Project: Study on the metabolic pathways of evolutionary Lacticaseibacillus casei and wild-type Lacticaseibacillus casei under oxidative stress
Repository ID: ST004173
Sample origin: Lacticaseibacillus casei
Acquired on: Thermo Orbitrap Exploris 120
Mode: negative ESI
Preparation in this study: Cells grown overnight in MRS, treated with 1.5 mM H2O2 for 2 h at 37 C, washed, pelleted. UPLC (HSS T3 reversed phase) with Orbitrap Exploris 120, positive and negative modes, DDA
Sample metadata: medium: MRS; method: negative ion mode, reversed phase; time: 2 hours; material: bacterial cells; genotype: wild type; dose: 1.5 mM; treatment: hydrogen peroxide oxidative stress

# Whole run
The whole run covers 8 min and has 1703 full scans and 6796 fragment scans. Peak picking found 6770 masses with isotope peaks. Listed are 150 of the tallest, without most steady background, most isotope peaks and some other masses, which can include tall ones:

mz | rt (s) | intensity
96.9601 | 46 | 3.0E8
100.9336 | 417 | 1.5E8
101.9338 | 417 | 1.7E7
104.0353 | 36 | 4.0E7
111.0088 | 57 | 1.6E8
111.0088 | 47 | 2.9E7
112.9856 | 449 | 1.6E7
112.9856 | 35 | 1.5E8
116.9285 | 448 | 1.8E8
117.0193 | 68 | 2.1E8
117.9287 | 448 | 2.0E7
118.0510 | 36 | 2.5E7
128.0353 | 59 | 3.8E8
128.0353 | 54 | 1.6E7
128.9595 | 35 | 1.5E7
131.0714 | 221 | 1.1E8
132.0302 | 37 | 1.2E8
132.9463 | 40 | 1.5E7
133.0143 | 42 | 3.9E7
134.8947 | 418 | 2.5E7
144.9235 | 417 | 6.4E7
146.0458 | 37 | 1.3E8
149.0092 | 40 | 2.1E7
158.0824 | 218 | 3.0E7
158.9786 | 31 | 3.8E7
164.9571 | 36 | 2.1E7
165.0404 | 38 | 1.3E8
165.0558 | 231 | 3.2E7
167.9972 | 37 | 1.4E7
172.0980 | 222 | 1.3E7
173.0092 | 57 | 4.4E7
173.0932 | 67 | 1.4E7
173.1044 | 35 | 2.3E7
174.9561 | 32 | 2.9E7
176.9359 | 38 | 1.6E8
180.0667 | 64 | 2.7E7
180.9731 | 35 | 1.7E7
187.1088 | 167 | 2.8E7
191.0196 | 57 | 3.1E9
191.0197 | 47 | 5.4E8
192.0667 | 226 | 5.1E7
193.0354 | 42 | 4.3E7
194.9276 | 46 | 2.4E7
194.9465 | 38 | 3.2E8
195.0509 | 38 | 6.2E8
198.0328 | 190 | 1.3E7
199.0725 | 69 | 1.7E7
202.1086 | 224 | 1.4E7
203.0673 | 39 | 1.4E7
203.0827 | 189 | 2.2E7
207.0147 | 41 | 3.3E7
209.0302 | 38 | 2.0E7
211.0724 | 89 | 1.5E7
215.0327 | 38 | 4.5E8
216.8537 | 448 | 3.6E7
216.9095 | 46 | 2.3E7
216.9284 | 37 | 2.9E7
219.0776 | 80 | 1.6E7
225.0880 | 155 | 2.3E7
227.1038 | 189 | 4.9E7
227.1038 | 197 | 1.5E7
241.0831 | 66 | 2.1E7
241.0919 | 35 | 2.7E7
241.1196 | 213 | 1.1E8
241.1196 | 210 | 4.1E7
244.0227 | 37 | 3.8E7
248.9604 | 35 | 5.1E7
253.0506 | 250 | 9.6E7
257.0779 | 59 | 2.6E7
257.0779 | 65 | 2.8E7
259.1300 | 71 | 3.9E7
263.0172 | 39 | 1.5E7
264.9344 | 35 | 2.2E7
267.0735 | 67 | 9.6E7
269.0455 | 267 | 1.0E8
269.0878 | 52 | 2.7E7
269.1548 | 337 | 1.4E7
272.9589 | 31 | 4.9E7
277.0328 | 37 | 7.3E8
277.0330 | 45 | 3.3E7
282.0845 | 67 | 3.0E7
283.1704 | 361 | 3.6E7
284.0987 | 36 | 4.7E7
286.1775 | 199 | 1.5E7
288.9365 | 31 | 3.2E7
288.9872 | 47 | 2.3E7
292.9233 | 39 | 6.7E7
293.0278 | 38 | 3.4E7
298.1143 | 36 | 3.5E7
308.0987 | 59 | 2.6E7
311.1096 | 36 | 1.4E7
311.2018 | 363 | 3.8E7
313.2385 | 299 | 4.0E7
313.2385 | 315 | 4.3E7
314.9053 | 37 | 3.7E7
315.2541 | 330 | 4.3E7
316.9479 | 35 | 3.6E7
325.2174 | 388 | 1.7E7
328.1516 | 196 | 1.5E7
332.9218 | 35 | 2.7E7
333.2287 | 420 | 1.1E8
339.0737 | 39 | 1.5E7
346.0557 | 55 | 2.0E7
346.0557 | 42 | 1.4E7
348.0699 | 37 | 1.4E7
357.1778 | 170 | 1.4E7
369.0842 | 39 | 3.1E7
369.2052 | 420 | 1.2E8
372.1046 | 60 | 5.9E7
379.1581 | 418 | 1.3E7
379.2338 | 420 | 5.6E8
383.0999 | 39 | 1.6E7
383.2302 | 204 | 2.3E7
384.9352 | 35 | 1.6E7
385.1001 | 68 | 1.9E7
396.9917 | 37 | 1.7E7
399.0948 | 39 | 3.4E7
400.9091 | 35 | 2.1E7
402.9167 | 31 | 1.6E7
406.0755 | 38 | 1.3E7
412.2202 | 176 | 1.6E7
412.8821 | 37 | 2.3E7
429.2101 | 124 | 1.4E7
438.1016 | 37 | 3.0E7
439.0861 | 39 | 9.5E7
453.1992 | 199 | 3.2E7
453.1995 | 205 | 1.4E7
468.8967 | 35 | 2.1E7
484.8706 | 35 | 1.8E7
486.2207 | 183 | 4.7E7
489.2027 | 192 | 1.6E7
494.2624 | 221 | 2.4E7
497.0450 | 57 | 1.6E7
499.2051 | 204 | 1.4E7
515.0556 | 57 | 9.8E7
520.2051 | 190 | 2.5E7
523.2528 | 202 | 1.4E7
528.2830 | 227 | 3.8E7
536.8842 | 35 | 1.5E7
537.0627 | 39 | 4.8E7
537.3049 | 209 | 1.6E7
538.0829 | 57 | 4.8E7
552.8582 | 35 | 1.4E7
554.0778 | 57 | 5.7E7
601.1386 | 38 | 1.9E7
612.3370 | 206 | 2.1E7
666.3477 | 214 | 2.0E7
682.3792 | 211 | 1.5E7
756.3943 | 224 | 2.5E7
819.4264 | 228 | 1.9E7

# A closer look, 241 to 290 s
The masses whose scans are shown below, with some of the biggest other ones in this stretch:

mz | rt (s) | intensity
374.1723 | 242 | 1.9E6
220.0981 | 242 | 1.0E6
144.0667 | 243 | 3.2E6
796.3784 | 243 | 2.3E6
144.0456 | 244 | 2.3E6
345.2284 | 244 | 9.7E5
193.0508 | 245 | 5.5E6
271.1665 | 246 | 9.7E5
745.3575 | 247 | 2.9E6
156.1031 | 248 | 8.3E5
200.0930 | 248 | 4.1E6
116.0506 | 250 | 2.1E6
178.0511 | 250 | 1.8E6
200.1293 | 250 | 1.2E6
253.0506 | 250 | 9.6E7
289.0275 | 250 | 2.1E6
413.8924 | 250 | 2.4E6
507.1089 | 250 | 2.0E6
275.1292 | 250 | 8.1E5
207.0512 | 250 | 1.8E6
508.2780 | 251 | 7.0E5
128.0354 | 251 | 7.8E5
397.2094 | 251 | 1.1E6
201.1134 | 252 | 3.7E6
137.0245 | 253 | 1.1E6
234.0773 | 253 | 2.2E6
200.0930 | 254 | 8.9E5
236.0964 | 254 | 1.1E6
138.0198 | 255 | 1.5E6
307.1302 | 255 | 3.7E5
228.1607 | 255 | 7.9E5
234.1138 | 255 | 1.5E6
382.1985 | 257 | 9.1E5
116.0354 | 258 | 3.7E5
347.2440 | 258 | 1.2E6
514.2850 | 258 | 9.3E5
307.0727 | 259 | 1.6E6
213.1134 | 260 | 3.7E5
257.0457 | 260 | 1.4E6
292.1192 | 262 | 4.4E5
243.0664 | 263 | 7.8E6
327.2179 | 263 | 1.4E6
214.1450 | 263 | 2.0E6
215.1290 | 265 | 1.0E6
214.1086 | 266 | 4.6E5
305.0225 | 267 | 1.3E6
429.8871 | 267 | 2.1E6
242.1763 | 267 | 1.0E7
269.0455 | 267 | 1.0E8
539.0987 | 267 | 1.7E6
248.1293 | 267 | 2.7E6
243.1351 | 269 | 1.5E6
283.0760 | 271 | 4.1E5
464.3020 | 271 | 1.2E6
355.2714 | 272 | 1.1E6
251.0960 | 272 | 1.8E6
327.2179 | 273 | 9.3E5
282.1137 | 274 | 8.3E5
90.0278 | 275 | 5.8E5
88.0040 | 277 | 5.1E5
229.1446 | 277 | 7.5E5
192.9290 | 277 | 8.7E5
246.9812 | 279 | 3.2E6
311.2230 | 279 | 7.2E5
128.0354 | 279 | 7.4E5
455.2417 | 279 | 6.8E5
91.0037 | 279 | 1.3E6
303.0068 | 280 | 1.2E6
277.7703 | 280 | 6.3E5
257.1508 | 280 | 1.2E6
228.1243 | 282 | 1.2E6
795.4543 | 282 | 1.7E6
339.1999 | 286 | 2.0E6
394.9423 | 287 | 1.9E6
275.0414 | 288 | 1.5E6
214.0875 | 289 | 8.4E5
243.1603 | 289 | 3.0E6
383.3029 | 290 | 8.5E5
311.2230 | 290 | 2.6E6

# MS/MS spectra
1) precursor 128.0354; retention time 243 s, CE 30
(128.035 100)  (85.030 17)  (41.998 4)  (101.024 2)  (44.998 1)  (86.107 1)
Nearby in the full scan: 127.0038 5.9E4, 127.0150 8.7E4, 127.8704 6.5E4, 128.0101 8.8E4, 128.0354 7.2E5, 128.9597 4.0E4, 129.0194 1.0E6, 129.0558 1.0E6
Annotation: Composition C5H6NO3-; not identified further. Possibly formed in the source. (p = 1.00).
Fragment ions: 41.998 = CNO-; 44.998 = CHO2-; 85.030 = C4H5O2-; 101.024 = C4H5O3-; 128.035 = C5H6NO3- (precursor)

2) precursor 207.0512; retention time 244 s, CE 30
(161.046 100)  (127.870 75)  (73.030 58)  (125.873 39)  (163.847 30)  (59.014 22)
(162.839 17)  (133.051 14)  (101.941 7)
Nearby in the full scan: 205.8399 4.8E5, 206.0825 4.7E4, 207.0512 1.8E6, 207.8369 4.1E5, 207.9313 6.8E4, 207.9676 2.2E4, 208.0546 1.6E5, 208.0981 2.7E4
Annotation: Composition C7H11O7-; not identified further. (p = 0.99).
Fragment ions: 59.014 = C2H3O2-; 73.030 = C3H5O2-; 133.051 = C5H9O4-; 161.046 = C6H9O5-

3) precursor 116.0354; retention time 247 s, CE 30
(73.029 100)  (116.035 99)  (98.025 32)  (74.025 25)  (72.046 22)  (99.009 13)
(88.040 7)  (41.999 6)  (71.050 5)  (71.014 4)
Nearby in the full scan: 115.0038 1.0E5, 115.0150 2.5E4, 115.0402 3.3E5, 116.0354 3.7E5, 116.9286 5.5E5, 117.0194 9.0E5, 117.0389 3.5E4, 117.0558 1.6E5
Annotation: Ion C4H6NO3-, likely [M-H]- of C4H7NO3; structure open. (p = 0.99).
Ranked candidates for C4H7NO3 [M-H]-: Succinamic acid, NC(=O)CCC(=O)O: 10%; not listed: 90%
Fragment ions: 41.999 = CNO-; 71.014 = C3H3O2-; 72.046 = C3H6NO-; 73.029 = C3H5O2-; 74.025 = C2H4NO2-; 88.040 = C3H6NO2-; 98.025 = C4H4NO2-; 99.009 = C4H3O3-; 116.035 = C4H6NO3- (precursor)

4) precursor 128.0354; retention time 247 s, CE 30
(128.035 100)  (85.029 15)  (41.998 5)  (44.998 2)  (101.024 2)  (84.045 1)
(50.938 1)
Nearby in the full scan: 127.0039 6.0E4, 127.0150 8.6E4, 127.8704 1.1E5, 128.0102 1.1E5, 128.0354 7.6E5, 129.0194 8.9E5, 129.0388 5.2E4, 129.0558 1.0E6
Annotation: Composition C5H6NO3-; not identified further. (p = 1.00).
Fragment ions: 41.998 = CNO-; 44.998 = CHO2-; 84.045 = C4H6NO-; 85.029 = C4H5O2-; 101.024 = C4H5O3-; 128.035 = C5H6NO3- (precursor)

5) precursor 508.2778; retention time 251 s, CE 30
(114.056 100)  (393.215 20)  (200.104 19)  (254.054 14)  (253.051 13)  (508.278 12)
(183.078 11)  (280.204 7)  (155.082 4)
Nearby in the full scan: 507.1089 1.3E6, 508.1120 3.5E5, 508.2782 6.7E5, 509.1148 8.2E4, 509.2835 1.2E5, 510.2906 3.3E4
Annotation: Ion C24H38N5O7-, likely [M-H]- of C24H39N5O7; structure open. (p = 0.98).
Fragment ions: 114.056 = C5H8NO2-; 155.082 = C7H11N2O2-; 183.078 = C8H11N2O3-; 200.104 = C8H14N3O3-; 254.054 = C8H8N5O5-; 393.215 = C19H29N4O5-; 508.278 = C24H38N5O7- (precursor)

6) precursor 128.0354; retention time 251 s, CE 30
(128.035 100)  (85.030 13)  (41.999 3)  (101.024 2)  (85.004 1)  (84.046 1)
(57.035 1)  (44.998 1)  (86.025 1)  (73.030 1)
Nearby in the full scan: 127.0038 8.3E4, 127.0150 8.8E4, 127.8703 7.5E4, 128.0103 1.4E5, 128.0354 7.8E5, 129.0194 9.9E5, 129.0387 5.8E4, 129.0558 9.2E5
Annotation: Composition C5H6NO3-; not identified further. Possibly formed in the source. (p = 1.00).
Fragment ions: 41.999 = CNO-; 44.998 = CHO2-; 57.035 = C3H5O-; 73.030 = C3H5O2-; 84.046 = C4H6NO-; 85.030 = C4H5O2-; 86.025 = C3H4NO2-; 101.024 = C4H5O3-; 128.035 = C5H6NO3- (precursor)

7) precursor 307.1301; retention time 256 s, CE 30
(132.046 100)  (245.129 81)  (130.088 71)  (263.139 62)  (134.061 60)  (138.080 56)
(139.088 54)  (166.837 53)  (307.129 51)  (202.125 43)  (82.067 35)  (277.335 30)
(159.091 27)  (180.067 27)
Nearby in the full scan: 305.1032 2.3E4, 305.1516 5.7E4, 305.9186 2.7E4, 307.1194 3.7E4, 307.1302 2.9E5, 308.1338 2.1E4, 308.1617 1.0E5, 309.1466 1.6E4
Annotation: Precursor loses CO2 to 263.139. Ranked ion formulas (unconfirmed): C15H19N2O5-, score 0.83. If right, neutral C15H20N2O5, [M-H]-. Under C15H19N2O5-: fragments: 263.139 C14H19N2O3-, 245.129 C14H17N2O2-, 202.125 C13H16NO-, 180.067 C9H10NO3-, 139.088 C7H11N2O-, 134.061 C8H8NO-, 132.046 C8H6NO-, 130.088 C6H12NO2-, 82.067 C5H8N-.

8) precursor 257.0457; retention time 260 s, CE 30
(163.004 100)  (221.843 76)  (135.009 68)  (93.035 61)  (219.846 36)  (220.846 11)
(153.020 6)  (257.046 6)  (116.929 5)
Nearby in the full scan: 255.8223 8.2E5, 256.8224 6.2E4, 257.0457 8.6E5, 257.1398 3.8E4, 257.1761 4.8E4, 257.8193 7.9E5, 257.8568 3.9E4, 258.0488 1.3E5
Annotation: Ion C14H9O5-, likely [M-H]- of C14H10O5; structure open. (p = 0.99).
Fragment ions: 93.035 = C6H5O-; 153.020 = C7H5O4-; 257.046 = C14H9O5- (precursor)

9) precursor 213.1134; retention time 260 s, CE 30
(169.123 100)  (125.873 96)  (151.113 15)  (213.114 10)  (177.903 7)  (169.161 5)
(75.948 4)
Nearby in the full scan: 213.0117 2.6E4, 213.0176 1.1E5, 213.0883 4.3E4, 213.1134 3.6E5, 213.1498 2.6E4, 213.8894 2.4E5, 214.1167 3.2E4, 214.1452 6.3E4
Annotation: Ion C11H17O4-, likely [M-H]- of C11H18O4; structure open. (p = 0.98).
Fragment ions: 151.113 = C10H15O-; 169.123 = C10H17O2-; 213.114 = C11H17O4- (precursor)

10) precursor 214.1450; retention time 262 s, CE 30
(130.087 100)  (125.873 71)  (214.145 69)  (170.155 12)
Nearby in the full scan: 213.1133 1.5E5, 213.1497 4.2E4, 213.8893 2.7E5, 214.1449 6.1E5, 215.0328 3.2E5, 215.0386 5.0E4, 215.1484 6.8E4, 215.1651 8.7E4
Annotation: Ion C11H20NO3-, likely [M-H]- of C11H21NO3; structure open. (p = 0.99). Likely class: Carboxylic acids and derivatives.
Ranked candidates for C11H21NO3 [M-H]-: 4-methyl-2-(pentanoylamino)pentanoic acid, CCCCC(=O)NC(CC(C)C)C(=O)O (in silico): 8%; 4-methyl-2-(2-methylbutanoylamino)pentanoic acid, CCC(C)C(=O)NC(CC(C)C)C(=O)O: 3%; not listed: 89%
Fragment ions: 130.087 = C6H12NO2-; 170.155 = C10H20NO-; 214.145 = C11H20NO3- (precursor)

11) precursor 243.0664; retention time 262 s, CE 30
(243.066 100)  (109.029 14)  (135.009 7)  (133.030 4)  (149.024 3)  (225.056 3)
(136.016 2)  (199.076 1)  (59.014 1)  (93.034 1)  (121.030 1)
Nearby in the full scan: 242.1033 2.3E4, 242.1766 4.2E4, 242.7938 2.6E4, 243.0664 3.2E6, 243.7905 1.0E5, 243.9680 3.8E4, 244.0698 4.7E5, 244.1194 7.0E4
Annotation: Composition C14H11O4-; not identified further. (p = 1.00). Likely class: Stilbenes.
Fragment ions: 59.014 = C2H3O2-; 93.034 = C6H5O-; 109.029 = C6H5O2-; 121.030 = C7H5O2-; 133.030 = C8H5O2-; 136.016 = C7H4O3-•; 149.024 = C8H5O3-; 199.076 = C13H11O2-; 225.056 = C14H9O3-; 243.066 = C14H11O4- (precursor)

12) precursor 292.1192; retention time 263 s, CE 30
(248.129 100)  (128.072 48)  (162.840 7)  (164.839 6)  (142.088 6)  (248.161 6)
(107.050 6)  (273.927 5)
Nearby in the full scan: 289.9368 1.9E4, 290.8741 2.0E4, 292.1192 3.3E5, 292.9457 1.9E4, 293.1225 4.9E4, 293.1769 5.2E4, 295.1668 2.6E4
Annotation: Ion C15H18NO5-, likely [M-H]- of C15H19NO5; structure open. (p = 0.85).
Fragment ions: 107.050 = C7H7O-; 128.072 = C6H10NO2-; 142.088 = C7H12NO2-; 248.129 = C14H18NO3-

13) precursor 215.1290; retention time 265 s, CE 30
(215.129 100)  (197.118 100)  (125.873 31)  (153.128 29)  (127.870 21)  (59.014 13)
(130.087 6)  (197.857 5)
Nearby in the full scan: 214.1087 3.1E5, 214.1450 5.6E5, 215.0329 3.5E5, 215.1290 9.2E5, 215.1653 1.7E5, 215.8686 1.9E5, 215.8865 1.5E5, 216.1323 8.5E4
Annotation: Ion C11H19O4-, likely [M-H]- of C11H20O4; structure open. (p = 1.00).
Ranked candidates for C11H20O4 [M-H]-: Undecanedioic acid, O=C(O)CCCCCCCCCC(=O)O: 25%; 3,3,5,5-tetramethylheptanedioic acid, CC(C)(CC(=O)O)CC(C)(C)CC(=O)O: 5%; not listed: 70%
Fragment ions: 59.014 = C2H3O2-; 153.128 = C10H17O-; 197.118 = C11H17O3-; 215.129 = C11H19O4- (precursor)

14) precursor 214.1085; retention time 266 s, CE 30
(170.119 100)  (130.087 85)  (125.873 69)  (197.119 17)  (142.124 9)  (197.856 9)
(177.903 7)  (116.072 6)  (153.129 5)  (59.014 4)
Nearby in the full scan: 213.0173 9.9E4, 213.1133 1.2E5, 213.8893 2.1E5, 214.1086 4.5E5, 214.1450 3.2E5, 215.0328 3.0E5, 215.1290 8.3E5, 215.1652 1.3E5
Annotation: Ion C10H16NO4-, likely [M-H]- of C10H17NO4; structure open. (p = 0.97).
Ranked candidates for C10H17NO4 [M-H]-: 4-methyl-2-(2-oxobutanoylamino)pentanoic acid, CCC(=O)C(=O)NC(CC(C)C)C(=O)O: 30%; 4-methyl-2-(4-oxobutanoylamino)pentanoic acid, CC(C)CC(NC(=O)CCC=O)C(=O)O: 8%; CCC(=O)C(=O)NC(C(=O)O)C(C)CC (in silico): 6%; Dihydrokainic acid, CC(C)C1CNC(C(=O)O)C1CC(=O)O: 3%; not listed: 53%
Fragment ions: 59.014 = C2H3O2-; 116.072 = C5H10NO2-; 130.087 = C6H12NO2-; 142.124 = C8H16NO-; 170.119 = C9H16NO2-

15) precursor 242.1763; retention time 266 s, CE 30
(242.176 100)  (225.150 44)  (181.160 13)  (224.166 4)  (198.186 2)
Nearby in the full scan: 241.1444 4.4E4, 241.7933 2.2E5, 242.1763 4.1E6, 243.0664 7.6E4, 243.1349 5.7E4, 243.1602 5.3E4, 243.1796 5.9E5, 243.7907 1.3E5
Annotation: Ion C13H24NO3-, likely [M-H]- of C13H25NO3; structure open. (p = 1.00).
Ranked candidates for C13H25NO3 [M-H]-: 13-amino-13-oxotridecanoic acid, NC(=O)CCCCCCCCCCCC(=O)O (in silico): 17%; not listed: 83%
Fragment ions: 181.160 = C12H21O-; 198.186 = C12H24NO-; 224.166 = C13H22NO2-; 225.150 = C13H21O3-; 242.176 = C13H24NO3- (precursor)

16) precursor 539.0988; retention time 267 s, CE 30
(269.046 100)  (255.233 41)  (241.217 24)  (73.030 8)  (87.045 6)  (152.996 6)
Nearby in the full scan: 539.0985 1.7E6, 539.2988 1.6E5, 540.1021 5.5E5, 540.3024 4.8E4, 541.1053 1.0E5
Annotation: Composition C30H19O10-; not identified further. (p = 0.98).
Fragment ions: 73.030 = C3H5O2-; 269.046 = C15H9O5-

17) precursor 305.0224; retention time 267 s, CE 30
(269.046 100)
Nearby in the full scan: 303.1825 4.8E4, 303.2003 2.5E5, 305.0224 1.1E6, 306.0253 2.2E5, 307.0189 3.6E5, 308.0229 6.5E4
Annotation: Ion C15H10ClO5-, likely [M+Cl]- of C15H10O5; structure open. (p = 0.97).
Ranked candidates for C15H10O5 [M+Cl]-: Apigenin, O=c1cc(-c2ccc(O)cc2)oc2cc(O)cc(O)c12: 13%; Galangin, O=c1c(O)c(-c2ccccc2)oc2cc(O)cc(O)c12: 3%; not listed: 84%
Fragment ions: 269.046 = C15H9O5-

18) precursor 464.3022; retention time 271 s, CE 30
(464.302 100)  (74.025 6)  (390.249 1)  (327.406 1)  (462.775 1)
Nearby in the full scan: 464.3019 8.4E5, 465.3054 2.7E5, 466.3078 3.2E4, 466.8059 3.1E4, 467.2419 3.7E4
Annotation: Ion C26H42NO6-, likely [M-H]- of C26H43NO6; structure open. (p = 0.91).
Ranked candidates for C26H43NO6 [M-H]-: CC(CCC(=O)NCC(=O)O)C1CCC2C3CC(O)C4C(O)CCCC4(C)C3CC(O)C12C: 28%; CC(CCC(=O)NCC(=O)O)C1CCC2C3C(O)CC4CC(O)CCC4(C)C3CC(C)C12O: 9%; CC(CCC(=O)NCC(=O)O)C1CCC2C3CC(O)C4CC(O)CCC4(C)C3CC(O)C12C: 8%; glycohyocholic acid, CC(CCC(=O)NCC(=O)O)C1CCC2C3C(O)C(O)C4CC(O)CCC4(C)C3CCC12C: 8%; CC(CCC(=O)NCC(=O)O)C1CCC2C3(O)CCC4CC(O)CCC4(C)C3CC(O)C12C: 4%; not listed: 43%
Fragment ions: 74.025 = C2H4NO2-; 464.302 = C26H42NO6- (precursor)

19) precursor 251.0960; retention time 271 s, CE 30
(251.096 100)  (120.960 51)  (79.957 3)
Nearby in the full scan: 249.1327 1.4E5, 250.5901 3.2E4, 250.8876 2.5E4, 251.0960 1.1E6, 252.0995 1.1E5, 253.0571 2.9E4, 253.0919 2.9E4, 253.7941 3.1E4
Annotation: Ion C10H19O5S-, likely [M-H]- of C10H20O5S; structure open. (p = 0.99).
Ranked candidates for C10H20O5S [M-H]-: 2-octoxy-2-oxoethanesulfonic acid, CCCCCCCCOC(=O)CS(=O)(=O)O: 47%; 2-(6-methylheptoxy)-2-oxoethanesulfonic acid, CC(C)CCCCCOC(=O)CS(=O)(=O)O: 6%; CCCCC(CC)COC(=O)CS(=O)(=O)O (in silico): 5%; not listed: 42%
Fragment ions: 120.960 = C2HO4S-; 251.096 = C10H19O5S- (precursor)

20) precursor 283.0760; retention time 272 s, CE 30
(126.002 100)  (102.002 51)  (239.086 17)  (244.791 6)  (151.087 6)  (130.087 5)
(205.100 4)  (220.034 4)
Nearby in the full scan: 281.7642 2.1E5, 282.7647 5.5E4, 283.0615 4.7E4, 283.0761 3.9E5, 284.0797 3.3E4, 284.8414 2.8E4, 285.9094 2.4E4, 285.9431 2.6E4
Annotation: Ion C12H15N2O4S-, likely [M-H]- of C12H16N2O4S; structure open. (p = 0.85).
Fragment ions: 102.002 = C3H4NOS-; 126.002 = C5H4NOS-; 130.087 = C6H12NO2-; 151.087 = C8H11N2O-; 239.086 = C11H15N2O2S-

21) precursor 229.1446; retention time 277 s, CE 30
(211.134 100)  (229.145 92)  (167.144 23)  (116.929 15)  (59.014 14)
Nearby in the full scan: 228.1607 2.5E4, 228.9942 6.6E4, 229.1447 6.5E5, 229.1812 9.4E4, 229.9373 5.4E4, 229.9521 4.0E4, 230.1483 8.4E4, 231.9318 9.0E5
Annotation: Composition C12H21O4-; not identified further. (p = 1.00). Likely class: Fatty Acyls.
Fragment ions: 59.014 = C2H3O2-; 167.144 = C11H19O-; 211.134 = C12H19O3-; 229.145 = C12H21O4- (precursor)

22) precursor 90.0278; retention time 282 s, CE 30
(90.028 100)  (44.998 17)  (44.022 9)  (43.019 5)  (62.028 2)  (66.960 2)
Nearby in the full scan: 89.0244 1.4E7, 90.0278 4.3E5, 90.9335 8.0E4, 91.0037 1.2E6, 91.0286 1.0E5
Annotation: Composition C3H5O3-; not identified further. What was isolated is the M+1 isotope of that ion. (p = 0.98)

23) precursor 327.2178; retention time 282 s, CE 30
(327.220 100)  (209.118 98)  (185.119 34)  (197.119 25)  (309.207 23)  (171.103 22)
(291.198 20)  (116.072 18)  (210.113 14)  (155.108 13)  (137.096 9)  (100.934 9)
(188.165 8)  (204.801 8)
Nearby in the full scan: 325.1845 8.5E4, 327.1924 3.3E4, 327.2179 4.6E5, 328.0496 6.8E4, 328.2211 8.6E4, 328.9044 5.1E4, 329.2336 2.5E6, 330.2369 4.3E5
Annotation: Precursor loses H2O to 309.207, 2 H2O to 291.198. Ranked ion formulas (unconfirmed): C18H31O5-, score 0.95. If right, neutral C18H32O5, [M-H]-. Under C18H31O5-: fragments: 309.207 C18H29O4-, 209.118 C12H17O3-, 197.119 C11H17O3-, 185.119 C10H17O3-, 171.103 C9H15O3-, 155.108 C9H15O2-.

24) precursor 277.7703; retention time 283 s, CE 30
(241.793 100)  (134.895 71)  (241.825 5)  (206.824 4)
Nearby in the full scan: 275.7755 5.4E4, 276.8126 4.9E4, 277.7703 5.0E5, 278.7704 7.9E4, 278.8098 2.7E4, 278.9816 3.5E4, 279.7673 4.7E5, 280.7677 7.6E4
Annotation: Likely inorganic or metal-containing ion. (p = 0.80)

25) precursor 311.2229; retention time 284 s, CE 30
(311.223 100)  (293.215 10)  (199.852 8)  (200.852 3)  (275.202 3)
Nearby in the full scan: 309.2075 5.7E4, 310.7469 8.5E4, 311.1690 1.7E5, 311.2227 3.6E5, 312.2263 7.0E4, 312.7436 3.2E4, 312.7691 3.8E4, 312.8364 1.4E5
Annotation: Ion C18H31O4-, likely [M-H]- of C18H32O4; structure open.

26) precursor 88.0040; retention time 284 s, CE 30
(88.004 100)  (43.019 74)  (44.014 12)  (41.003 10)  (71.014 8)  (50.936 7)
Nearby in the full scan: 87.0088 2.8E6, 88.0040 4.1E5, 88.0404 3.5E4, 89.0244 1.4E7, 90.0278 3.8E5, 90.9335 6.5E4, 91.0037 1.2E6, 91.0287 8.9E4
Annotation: Precursor loses CO2 to 44.014. By mass alone: 41.003 C2HO-.

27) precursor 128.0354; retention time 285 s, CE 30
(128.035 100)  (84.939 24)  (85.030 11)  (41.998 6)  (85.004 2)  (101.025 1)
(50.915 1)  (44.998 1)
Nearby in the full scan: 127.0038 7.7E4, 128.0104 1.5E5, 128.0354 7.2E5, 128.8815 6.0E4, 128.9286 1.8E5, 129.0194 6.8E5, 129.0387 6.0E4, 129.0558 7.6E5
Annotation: Composition C5H6NO3-; not identified further.

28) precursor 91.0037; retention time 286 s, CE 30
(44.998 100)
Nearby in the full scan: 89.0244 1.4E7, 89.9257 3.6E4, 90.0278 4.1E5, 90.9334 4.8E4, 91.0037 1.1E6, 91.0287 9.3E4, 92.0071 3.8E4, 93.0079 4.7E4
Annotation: Composition C2H3O4-; not identified further. A better scan would help confirm this. (p = 0.95).
Fragment ions: 44.998 = CHO2-

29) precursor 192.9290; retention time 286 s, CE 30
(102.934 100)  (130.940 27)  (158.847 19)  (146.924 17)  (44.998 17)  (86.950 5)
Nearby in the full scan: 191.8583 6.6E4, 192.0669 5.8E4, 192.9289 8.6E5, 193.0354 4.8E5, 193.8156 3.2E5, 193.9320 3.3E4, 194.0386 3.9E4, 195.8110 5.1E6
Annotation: Likely inorganic or metal-containing ion. (p = 0.80)

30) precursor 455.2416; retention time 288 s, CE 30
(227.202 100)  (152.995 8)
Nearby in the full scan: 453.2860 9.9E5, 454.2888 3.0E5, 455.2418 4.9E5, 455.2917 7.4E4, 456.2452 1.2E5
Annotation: lysophosphatidylglycerol; LPG 14:0; C20H41O9P; [M-H]-. The spectrum gives chain length, not branching or attachment site.
Fragment ions: 152.995 = C3H6O5P-; 227.202 = C14H27O2-

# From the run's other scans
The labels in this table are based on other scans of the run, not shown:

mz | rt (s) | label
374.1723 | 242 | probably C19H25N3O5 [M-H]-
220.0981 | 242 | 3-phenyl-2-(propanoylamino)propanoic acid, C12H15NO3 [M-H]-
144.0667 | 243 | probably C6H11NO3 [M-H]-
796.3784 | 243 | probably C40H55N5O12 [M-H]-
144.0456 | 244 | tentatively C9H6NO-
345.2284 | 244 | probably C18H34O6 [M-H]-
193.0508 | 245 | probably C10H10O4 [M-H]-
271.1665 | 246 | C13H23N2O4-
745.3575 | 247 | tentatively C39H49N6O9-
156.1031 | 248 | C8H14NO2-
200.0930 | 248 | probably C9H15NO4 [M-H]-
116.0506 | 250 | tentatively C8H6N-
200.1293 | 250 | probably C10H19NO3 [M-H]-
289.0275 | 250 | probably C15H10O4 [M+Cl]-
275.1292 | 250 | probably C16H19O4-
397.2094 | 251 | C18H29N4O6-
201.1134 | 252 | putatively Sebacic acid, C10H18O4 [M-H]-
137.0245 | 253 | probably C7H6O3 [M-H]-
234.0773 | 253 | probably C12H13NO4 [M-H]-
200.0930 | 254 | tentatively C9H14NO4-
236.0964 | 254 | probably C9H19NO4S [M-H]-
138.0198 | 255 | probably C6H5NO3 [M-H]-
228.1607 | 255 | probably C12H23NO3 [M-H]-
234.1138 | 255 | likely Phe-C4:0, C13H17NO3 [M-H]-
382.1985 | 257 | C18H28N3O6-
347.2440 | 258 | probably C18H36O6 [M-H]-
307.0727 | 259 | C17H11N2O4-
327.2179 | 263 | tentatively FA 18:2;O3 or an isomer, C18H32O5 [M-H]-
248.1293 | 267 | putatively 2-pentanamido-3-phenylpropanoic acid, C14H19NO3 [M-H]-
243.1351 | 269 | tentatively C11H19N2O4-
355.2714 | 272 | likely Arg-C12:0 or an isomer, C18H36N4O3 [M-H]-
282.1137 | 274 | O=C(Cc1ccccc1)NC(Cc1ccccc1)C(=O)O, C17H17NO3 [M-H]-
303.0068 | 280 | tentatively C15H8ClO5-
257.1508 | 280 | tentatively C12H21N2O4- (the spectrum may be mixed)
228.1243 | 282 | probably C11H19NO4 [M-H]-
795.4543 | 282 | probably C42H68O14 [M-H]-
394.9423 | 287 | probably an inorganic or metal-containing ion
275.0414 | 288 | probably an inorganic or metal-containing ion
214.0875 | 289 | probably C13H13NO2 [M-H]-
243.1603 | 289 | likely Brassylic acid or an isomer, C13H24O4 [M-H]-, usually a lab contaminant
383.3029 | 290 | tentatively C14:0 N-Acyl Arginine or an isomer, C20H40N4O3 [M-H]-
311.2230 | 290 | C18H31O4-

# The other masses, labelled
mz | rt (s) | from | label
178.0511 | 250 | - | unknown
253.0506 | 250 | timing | probably [M-H]- of the molecule that gives 289.0275 (C15H10O4)
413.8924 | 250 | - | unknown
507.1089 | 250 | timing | probably [2M-H]- of the molecule that gives 289.0275 (C15H10O4)
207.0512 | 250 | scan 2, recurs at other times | C7H11O7- (perhaps background, or a peak's tail)
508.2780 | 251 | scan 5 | probably C24H39N5O7 [M-H]-
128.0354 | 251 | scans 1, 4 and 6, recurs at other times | C5H6NO3- (perhaps background, or a peak's tail)
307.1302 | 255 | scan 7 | unknown
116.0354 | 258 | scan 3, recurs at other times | probably C4H7NO3 [M-H]- (perhaps background, or a peak's tail)
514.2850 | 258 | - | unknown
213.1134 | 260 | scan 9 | probably C11H18O4 [M-H]-
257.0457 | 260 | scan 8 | probably C14H10O5 [M-H]-
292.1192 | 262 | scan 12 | probably C15H19NO5 [M-H]-
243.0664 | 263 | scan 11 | C14H11O4-
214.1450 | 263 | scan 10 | probably C11H21NO3 [M-H]-
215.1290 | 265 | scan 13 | probably C11H20O4 [M-H]-
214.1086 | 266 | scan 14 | probably C10H17NO4 [M-H]-
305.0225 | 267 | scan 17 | probably C15H10O5 [M+Cl]-
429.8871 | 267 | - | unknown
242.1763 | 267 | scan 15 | probably C13H25NO3 [M-H]-
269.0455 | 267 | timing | probably [M-H]- of the molecule that gives 305.0225 (C15H10O5)
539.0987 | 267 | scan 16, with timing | probably [2M-H]- of the molecule that gives 305.0225 (C15H10O5)
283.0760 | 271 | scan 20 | probably C12H16N2O4S [M-H]-
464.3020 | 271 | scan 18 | probably C26H43NO6 [M-H]-
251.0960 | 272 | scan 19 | probably C10H20O5S [M-H]-
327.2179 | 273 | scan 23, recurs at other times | unknown (perhaps background, or a peak's tail)
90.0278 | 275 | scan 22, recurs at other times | perhaps an isotope peak of C3H5O3- (perhaps background, or a peak's tail)
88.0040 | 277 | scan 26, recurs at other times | unknown (perhaps background, or a peak's tail)
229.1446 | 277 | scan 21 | C12H21O4-
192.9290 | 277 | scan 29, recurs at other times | probably an inorganic or metal-containing ion (perhaps background, or a peak's tail)
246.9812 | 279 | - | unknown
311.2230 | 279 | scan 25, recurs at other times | probably C18H32O4 [M-H]- (perhaps background, or a peak's tail)
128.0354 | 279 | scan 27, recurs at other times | probably C5H6NO3- (perhaps background, or a peak's tail)
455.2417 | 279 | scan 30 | LPG 14:0, C20H41O9P [M-H]-
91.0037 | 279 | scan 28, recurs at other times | probably C2H3O4- (perhaps background, or a peak's tail)
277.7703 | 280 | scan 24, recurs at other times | probably an inorganic or metal-containing ion (perhaps background, or a peak's tail)
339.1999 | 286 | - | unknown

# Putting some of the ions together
- At 250 s, 3 masses probably come from one molecule, C15H10O4: 289.0275 [M+Cl]-, 253.0506 [M-H]- and 507.1089 [2M-H]-.
- At 267 s, 3 masses probably come from one molecule, C15H10O5: 305.0225 [M+Cl]-, 269.0455 [M-H]- and 539.0987 [2M-H]-.